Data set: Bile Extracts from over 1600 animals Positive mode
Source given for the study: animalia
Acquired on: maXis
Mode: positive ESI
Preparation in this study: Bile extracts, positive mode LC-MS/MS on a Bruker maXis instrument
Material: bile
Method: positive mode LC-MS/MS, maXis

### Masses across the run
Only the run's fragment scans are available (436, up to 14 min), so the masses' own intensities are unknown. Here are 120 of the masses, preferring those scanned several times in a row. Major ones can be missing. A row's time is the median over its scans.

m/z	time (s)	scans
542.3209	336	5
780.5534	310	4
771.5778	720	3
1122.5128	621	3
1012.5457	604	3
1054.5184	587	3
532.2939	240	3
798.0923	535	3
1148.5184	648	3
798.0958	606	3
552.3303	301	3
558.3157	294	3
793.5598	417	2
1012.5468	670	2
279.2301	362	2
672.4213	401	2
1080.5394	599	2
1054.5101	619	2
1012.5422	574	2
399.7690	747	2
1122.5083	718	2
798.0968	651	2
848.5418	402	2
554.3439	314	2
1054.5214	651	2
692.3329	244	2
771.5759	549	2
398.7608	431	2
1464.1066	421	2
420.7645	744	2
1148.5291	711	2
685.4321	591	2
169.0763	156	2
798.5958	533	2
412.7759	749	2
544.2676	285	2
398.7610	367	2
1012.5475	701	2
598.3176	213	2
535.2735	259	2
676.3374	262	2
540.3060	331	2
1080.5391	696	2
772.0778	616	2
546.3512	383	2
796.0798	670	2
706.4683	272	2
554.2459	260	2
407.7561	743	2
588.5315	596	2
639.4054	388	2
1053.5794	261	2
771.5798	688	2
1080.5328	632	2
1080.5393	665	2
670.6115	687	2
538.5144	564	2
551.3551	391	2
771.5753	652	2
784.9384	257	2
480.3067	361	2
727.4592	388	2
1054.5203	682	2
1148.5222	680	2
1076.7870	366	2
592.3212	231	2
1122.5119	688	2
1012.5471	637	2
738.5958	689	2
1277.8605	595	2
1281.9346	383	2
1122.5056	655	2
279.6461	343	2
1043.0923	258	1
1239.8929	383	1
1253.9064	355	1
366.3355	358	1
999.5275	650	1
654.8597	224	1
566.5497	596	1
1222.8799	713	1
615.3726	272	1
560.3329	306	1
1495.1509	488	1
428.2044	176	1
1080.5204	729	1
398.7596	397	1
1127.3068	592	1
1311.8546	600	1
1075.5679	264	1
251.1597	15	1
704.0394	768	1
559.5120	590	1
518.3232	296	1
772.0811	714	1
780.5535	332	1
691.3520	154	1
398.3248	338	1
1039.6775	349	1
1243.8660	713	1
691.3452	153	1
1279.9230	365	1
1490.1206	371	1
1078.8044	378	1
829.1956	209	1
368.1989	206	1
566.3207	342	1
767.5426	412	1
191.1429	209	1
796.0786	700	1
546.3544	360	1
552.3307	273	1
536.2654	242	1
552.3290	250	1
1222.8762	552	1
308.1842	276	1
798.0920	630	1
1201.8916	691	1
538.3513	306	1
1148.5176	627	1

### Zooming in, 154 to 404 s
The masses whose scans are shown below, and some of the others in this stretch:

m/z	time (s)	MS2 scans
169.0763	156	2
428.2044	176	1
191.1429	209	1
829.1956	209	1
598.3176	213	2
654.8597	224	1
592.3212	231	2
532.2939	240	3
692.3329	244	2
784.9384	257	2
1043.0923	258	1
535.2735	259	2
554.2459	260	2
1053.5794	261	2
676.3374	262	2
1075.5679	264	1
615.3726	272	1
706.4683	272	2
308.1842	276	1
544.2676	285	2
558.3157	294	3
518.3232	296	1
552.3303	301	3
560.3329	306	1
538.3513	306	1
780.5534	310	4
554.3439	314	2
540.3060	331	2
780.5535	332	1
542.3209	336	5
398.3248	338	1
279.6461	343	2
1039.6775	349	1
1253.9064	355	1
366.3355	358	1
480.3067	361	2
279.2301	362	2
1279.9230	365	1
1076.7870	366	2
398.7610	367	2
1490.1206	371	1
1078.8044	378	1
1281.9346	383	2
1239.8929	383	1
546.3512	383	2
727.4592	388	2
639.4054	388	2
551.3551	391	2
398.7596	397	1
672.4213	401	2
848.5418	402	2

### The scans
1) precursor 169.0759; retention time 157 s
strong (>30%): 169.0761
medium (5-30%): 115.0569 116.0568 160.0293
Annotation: The ion is C11H9N2+. This scan alone may not settle the call.

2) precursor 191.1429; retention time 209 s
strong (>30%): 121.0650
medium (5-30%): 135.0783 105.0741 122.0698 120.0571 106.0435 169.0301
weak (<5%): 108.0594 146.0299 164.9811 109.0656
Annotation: The ion is C13H19O+. This ion alone may not settle the call.
Fragment ions: 121.0650 = C8H9O+ loss of C5H10

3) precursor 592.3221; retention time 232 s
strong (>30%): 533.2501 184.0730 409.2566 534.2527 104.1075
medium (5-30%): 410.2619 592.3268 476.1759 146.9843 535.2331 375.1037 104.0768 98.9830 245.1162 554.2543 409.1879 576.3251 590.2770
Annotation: Tentatively the lipid LPC 18:1;O3 (C26H52NO10P, [M+Na]+). This ion alone may not settle the call.
Fragment ions: 592.3268 = C26H52NNaO10P+ precursor | 533.2501 = C23H43NaO10P+ loss of C3H9N | 104.1075 = C5H14NO+

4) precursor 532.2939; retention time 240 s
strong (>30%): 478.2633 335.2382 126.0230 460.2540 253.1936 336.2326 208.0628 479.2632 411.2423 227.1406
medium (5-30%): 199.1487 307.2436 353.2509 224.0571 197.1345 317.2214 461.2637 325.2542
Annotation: Ion C26H46NO8S+, likely [M+H]+ of C26H45NO8S; structure open. Class: Steroids and steroid derivatives.
Possible structures for C26H45NO8S [M+H]+ (probability): 0.45 CC(CC(O)C(=O)NCCS(=O)(=O)O)C1CCC2C3C(O)CC4CC(O)CCC4(C)C3CC(O)C12C | 0.07 CC(CC(O)C(=O)NCCS(=O)(=O)O)C1CC(O)C2C3C(O)CC4CC(O)CCC4(C)C3CCC12C | 0.48 not listed
Fragment ions: 479.2632 = C23H43O8S+ loss of C3H3N | 478.2633 = C26H40NO5S+ loss of 3 H2O | 460.2540 = C26H38NO4S+ | 411.2423 = C19H39O7S+ | 253.1936 = C19H25+ | 208.0628 = C7H14NO4S+ | 199.1487 = C15H19+ | 197.1345 = C12H21S+ | 126.0230 = C2H8NO3S+

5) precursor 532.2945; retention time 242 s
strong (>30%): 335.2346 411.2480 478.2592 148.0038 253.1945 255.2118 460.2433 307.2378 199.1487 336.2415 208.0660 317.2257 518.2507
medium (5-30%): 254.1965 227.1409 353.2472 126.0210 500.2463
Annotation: Tentative composition C26H46NO8S+.
Fragment ions: 353.2472 = C24H33O2+ | 335.2346 = C24H31O+ | 317.2257 = C24H29+ | 253.1945 = C19H25+ | 227.1409 = C16H19O+ | 199.1487 = C15H19+ | 126.0210 = C2H8NO3S+

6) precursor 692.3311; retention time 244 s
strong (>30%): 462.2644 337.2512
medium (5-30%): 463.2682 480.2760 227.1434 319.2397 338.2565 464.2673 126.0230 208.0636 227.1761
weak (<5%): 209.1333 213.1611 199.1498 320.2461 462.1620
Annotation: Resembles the [M+H]+ spectrum of Cholic acid glucuronide (CC(CCC(=O)O)C1CCC2C3C(O)CC4CC(OC5OC(C(=O)O)C(O)C(O)C5O)CCC4(C)C3CC(O)C12C, m/z 585.3269); the precursor differs by +C2H5NO2S. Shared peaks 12, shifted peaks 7. Formula C32H53NO13S, [M+H]+. Reads as taurine added as an amide. Treat the relationship as a lead only.
Fragment ions: 337.2512 = C24H33O+ | 319.2397 = C24H31+ | 227.1434 = C16H19O+ | 209.1333 = C16H17+

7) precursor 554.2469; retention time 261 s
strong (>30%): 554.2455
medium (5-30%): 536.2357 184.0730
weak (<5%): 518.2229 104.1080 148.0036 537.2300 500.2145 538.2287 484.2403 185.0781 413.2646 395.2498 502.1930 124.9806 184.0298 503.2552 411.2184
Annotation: Losses from the precursor: H2O to 536.2357, 3 H2O to 500.2145. By mass alone: 104.1080 C5H14NO+. Often a marker: 104.1080 (choline); isomers are possible.

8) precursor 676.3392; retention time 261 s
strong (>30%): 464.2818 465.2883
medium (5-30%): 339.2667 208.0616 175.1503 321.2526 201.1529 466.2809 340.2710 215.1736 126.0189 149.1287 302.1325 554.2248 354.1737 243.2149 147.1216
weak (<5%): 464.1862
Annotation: Ion C32H54NO12S+, likely [M+H]+ of C32H53NO12S; structure open.
Possible structures for C32H53NO12S [M+H]+ (probability): 0.19 CC(CCC(=O)NCCS(=O)(=O)O)C1CCC2C3C(O)CC4CC(OC5OC(C(=O)O)C(O)C(O)C5O)CCC4(C)C3CCC12C (in silico) | 0.81 not listed
Fragment ions: 554.2248 = C23H40NO12S+ | 339.2667 = C24H35O+ | 243.2149 = C15H31S+ | 208.0616 = C10H10NO4+ | 175.1503 = C10H23S+ | 147.1216 = C8H19S+ | 126.0189 = C5H4NO3+

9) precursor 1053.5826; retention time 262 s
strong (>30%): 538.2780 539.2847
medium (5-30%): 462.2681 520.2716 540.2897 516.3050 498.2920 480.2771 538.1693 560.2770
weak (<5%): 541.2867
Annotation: The ion is C52H90N2NaO14S2+. Much of the strong signal is not assigned to this ion.

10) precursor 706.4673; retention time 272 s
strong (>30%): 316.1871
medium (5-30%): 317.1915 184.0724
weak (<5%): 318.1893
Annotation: Ranked ion formulas (unconfirmed): C43H64NO7+, score 0.14.

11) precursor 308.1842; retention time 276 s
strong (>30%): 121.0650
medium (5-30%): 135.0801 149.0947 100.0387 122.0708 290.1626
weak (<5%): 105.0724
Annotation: The ion is C17H26NO4+.
Fragment ions: 149.0947 = C10H13O+ | 135.0801 = C9H11O+ | 121.0650 = C8H9O+ | 100.0387 = C4H6NO2+

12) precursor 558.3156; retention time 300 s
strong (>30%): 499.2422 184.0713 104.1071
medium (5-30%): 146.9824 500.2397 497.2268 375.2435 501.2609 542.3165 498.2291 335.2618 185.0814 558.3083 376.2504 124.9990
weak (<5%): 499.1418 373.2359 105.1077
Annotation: The ion is C26H50NNaO8P+.
Fragment ions: 501.2609 = C23H43NaO8P+ loss of C3H7N | 500.2397 = C22H40NNaO8P+ loss of C4H10 | 499.2422 = C23H41NaO8P+ loss of C3H9N | 185.0814 = C9H13O4+ | 104.1071 = C5H14NO+

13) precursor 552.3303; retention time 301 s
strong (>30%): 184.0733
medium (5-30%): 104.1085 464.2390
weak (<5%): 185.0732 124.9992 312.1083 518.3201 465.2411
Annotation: Ion C26H51NO9P+, likely [M+H]+ of C26H50NO9P; structure open.
Fragment ions: 464.2390 = C21H39NO8P+ loss of C5H12O | 124.9992 = C2H6O4P+

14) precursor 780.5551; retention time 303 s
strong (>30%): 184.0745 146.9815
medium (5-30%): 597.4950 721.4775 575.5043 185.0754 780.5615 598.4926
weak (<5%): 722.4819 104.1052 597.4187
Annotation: Tentative composition C42H80NNaO8P+. Class: Glycerophospholipids.
Fragment ions: 721.4775 = C39H71NaO8P+ loss of C3H9N

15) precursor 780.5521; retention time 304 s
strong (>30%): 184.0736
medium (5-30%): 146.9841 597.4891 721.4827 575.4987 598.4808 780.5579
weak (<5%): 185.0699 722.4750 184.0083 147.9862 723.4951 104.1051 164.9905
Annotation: Tentative composition C42H80NNaO8P+.
Fragment ions: 780.5579 = C42H80NNaO8P+ precursor | 721.4827 = C39H71NaO8P+ loss of C3H9N

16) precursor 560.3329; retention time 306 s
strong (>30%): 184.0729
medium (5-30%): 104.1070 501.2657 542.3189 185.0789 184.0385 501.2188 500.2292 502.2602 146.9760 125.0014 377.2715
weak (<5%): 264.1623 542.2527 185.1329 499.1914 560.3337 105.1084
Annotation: The ion is C26H52NNaO8P+. This ion alone may not settle the call.
Fragment ions: 560.3337 = C26H52NNaO8P+ precursor | 542.3189 = C26H50NNaO7P+ loss of H2O | 377.2715 = C23H37O4+ | 104.1070 = C5H14NO+

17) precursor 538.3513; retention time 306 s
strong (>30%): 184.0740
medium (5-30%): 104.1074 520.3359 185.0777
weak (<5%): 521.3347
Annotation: Ion C26H53NO8P+, likely [M+H]+ of C26H52NO8P; structure open.
Fragment ions: 520.3359 = C26H51NO7P+ loss of H2O | 104.1074 = C5H14NO+

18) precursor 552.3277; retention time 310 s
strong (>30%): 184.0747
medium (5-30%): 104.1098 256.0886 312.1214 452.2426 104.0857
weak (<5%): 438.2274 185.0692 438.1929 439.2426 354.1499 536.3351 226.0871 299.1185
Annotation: Tentatively the lipid LPC 18:2;O2 (C26H50NO9P, [M+H]+).
Fragment ions: 452.2426 = C20H39NO8P+ | 438.2274 = C19H37NO8P+ | 312.1214 = C11H23NO7P+

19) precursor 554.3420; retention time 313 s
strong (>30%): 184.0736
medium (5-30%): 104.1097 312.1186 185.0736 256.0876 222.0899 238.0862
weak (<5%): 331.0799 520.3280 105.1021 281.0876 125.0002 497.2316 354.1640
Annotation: Ion C26H53NO9P+, likely [M+H]+ of C26H52NO9P; structure open.
Possible structures for C26H52NO9P [M+H]+ (probability): 0.24 CC(=O)OC(COCCCCCCCCCCCCCCCC(=O)O)COP(=O)([O-])OCC[N+](C)(C)C | 0.05 CCCCCCCCC1OC1CCCCCCCC(=O)OCC(COP(=O)([O-])OCC[N+](C)(C)C)OO (in silico) | 0.71 not listed
Fragment ions: 312.1186 = C11H23NO7P+ | 238.0862 = C15H12NO2+

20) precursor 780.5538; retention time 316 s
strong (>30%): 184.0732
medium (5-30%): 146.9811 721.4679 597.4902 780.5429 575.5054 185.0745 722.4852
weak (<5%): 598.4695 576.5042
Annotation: Tentative composition C42H80NNaO8P+.

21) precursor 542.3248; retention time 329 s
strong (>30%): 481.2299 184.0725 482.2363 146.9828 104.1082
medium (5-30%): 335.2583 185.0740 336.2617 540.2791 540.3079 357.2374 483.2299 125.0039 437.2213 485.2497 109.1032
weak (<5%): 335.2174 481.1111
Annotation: The ion is C28H49NO7P+.
Fragment ions: 357.2374 = C16H38O6P+ | 335.2583 = C21H35O3+ | 104.1082 = C5H14NO+

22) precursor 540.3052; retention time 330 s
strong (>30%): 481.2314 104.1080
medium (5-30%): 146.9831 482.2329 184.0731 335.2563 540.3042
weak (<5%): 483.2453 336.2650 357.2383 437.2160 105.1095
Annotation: Ion C26H48NNaO7P+, likely [M+Na]+ of C26H48NO7P; structure open.
Fragment ions: 540.3042 = C26H48NNaO7P+ precursor | 483.2453 = C23H41NaO7P+ loss of C3H7N | 481.2314 = C23H39NaO7P+ loss of C3H9N | 104.1080 = C5H14NO+

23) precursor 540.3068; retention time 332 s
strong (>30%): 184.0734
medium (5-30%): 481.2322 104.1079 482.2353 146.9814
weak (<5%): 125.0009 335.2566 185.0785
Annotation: The ion is C26H48NNaO7P+.
Fragment ions: 481.2322 = C23H39NaO7P+ loss of C3H9N | 104.1079 = C5H14NO+

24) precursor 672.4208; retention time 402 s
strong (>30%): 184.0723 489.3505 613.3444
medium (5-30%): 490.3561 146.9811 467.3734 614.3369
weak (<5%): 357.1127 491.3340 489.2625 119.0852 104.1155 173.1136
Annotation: The ion is C33H64NNaO9P+. Class: Glycerophospholipids.
Fragment ions: 613.3444 = C30H55NaO9P+ loss of C3H9N | 491.3340 = C27H48NaO6+

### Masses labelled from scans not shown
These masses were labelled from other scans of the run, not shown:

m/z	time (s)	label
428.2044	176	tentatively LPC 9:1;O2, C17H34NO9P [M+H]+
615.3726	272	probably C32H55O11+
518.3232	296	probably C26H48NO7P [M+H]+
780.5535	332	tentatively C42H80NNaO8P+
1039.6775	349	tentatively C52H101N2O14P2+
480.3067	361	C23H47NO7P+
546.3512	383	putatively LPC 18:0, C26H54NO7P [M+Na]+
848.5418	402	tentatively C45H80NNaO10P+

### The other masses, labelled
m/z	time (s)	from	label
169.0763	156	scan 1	probably C11H9N2+
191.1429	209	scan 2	probably C13H19O+
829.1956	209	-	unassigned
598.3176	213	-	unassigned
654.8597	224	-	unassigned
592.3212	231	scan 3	tentatively LPC 18:1;O3, C26H52NO10P [M+Na]+
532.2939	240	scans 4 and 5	probably C26H45NO8S [M+H]+
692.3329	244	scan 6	probably C32H53NO13S [M+H]+
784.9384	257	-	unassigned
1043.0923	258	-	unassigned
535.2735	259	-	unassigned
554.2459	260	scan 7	unassigned
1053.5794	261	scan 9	probably C52H90N2NaO14S2+ (the spectrum may be mixed)
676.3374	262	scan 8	probably C32H53NO12S [M+H]+
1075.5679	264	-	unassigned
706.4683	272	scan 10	unassigned
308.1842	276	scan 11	C17H26NO4+
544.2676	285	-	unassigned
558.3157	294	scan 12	C26H50NNaO8P+
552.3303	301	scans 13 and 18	tentatively LPC 18:2;O2, C26H50NO9P [M+H]+
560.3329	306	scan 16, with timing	probably [M+Na]+ of the molecule that gives 538.3513 (C26H52NO8P)
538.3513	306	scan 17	probably C26H52NO8P [M+H]+
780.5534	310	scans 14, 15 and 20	tentatively C42H80NNaO8P+
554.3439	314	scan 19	probably C26H52NO9P [M+H]+
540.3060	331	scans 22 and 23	probably C26H48NO7P [M+Na]+
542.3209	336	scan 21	C28H49NO7P+
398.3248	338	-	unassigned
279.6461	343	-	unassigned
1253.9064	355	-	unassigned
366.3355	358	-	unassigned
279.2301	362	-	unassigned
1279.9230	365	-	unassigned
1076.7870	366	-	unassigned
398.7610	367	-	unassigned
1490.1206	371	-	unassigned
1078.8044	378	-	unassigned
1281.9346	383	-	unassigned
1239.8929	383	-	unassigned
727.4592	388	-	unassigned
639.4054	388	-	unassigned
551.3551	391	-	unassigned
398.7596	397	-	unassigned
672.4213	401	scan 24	C33H64NNaO9P+

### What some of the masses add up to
- At 306 s, 2 masses probably come from one molecule, C26H52NO8P: 538.3513 [M+H]+ and 560.3329 [M+Na]+.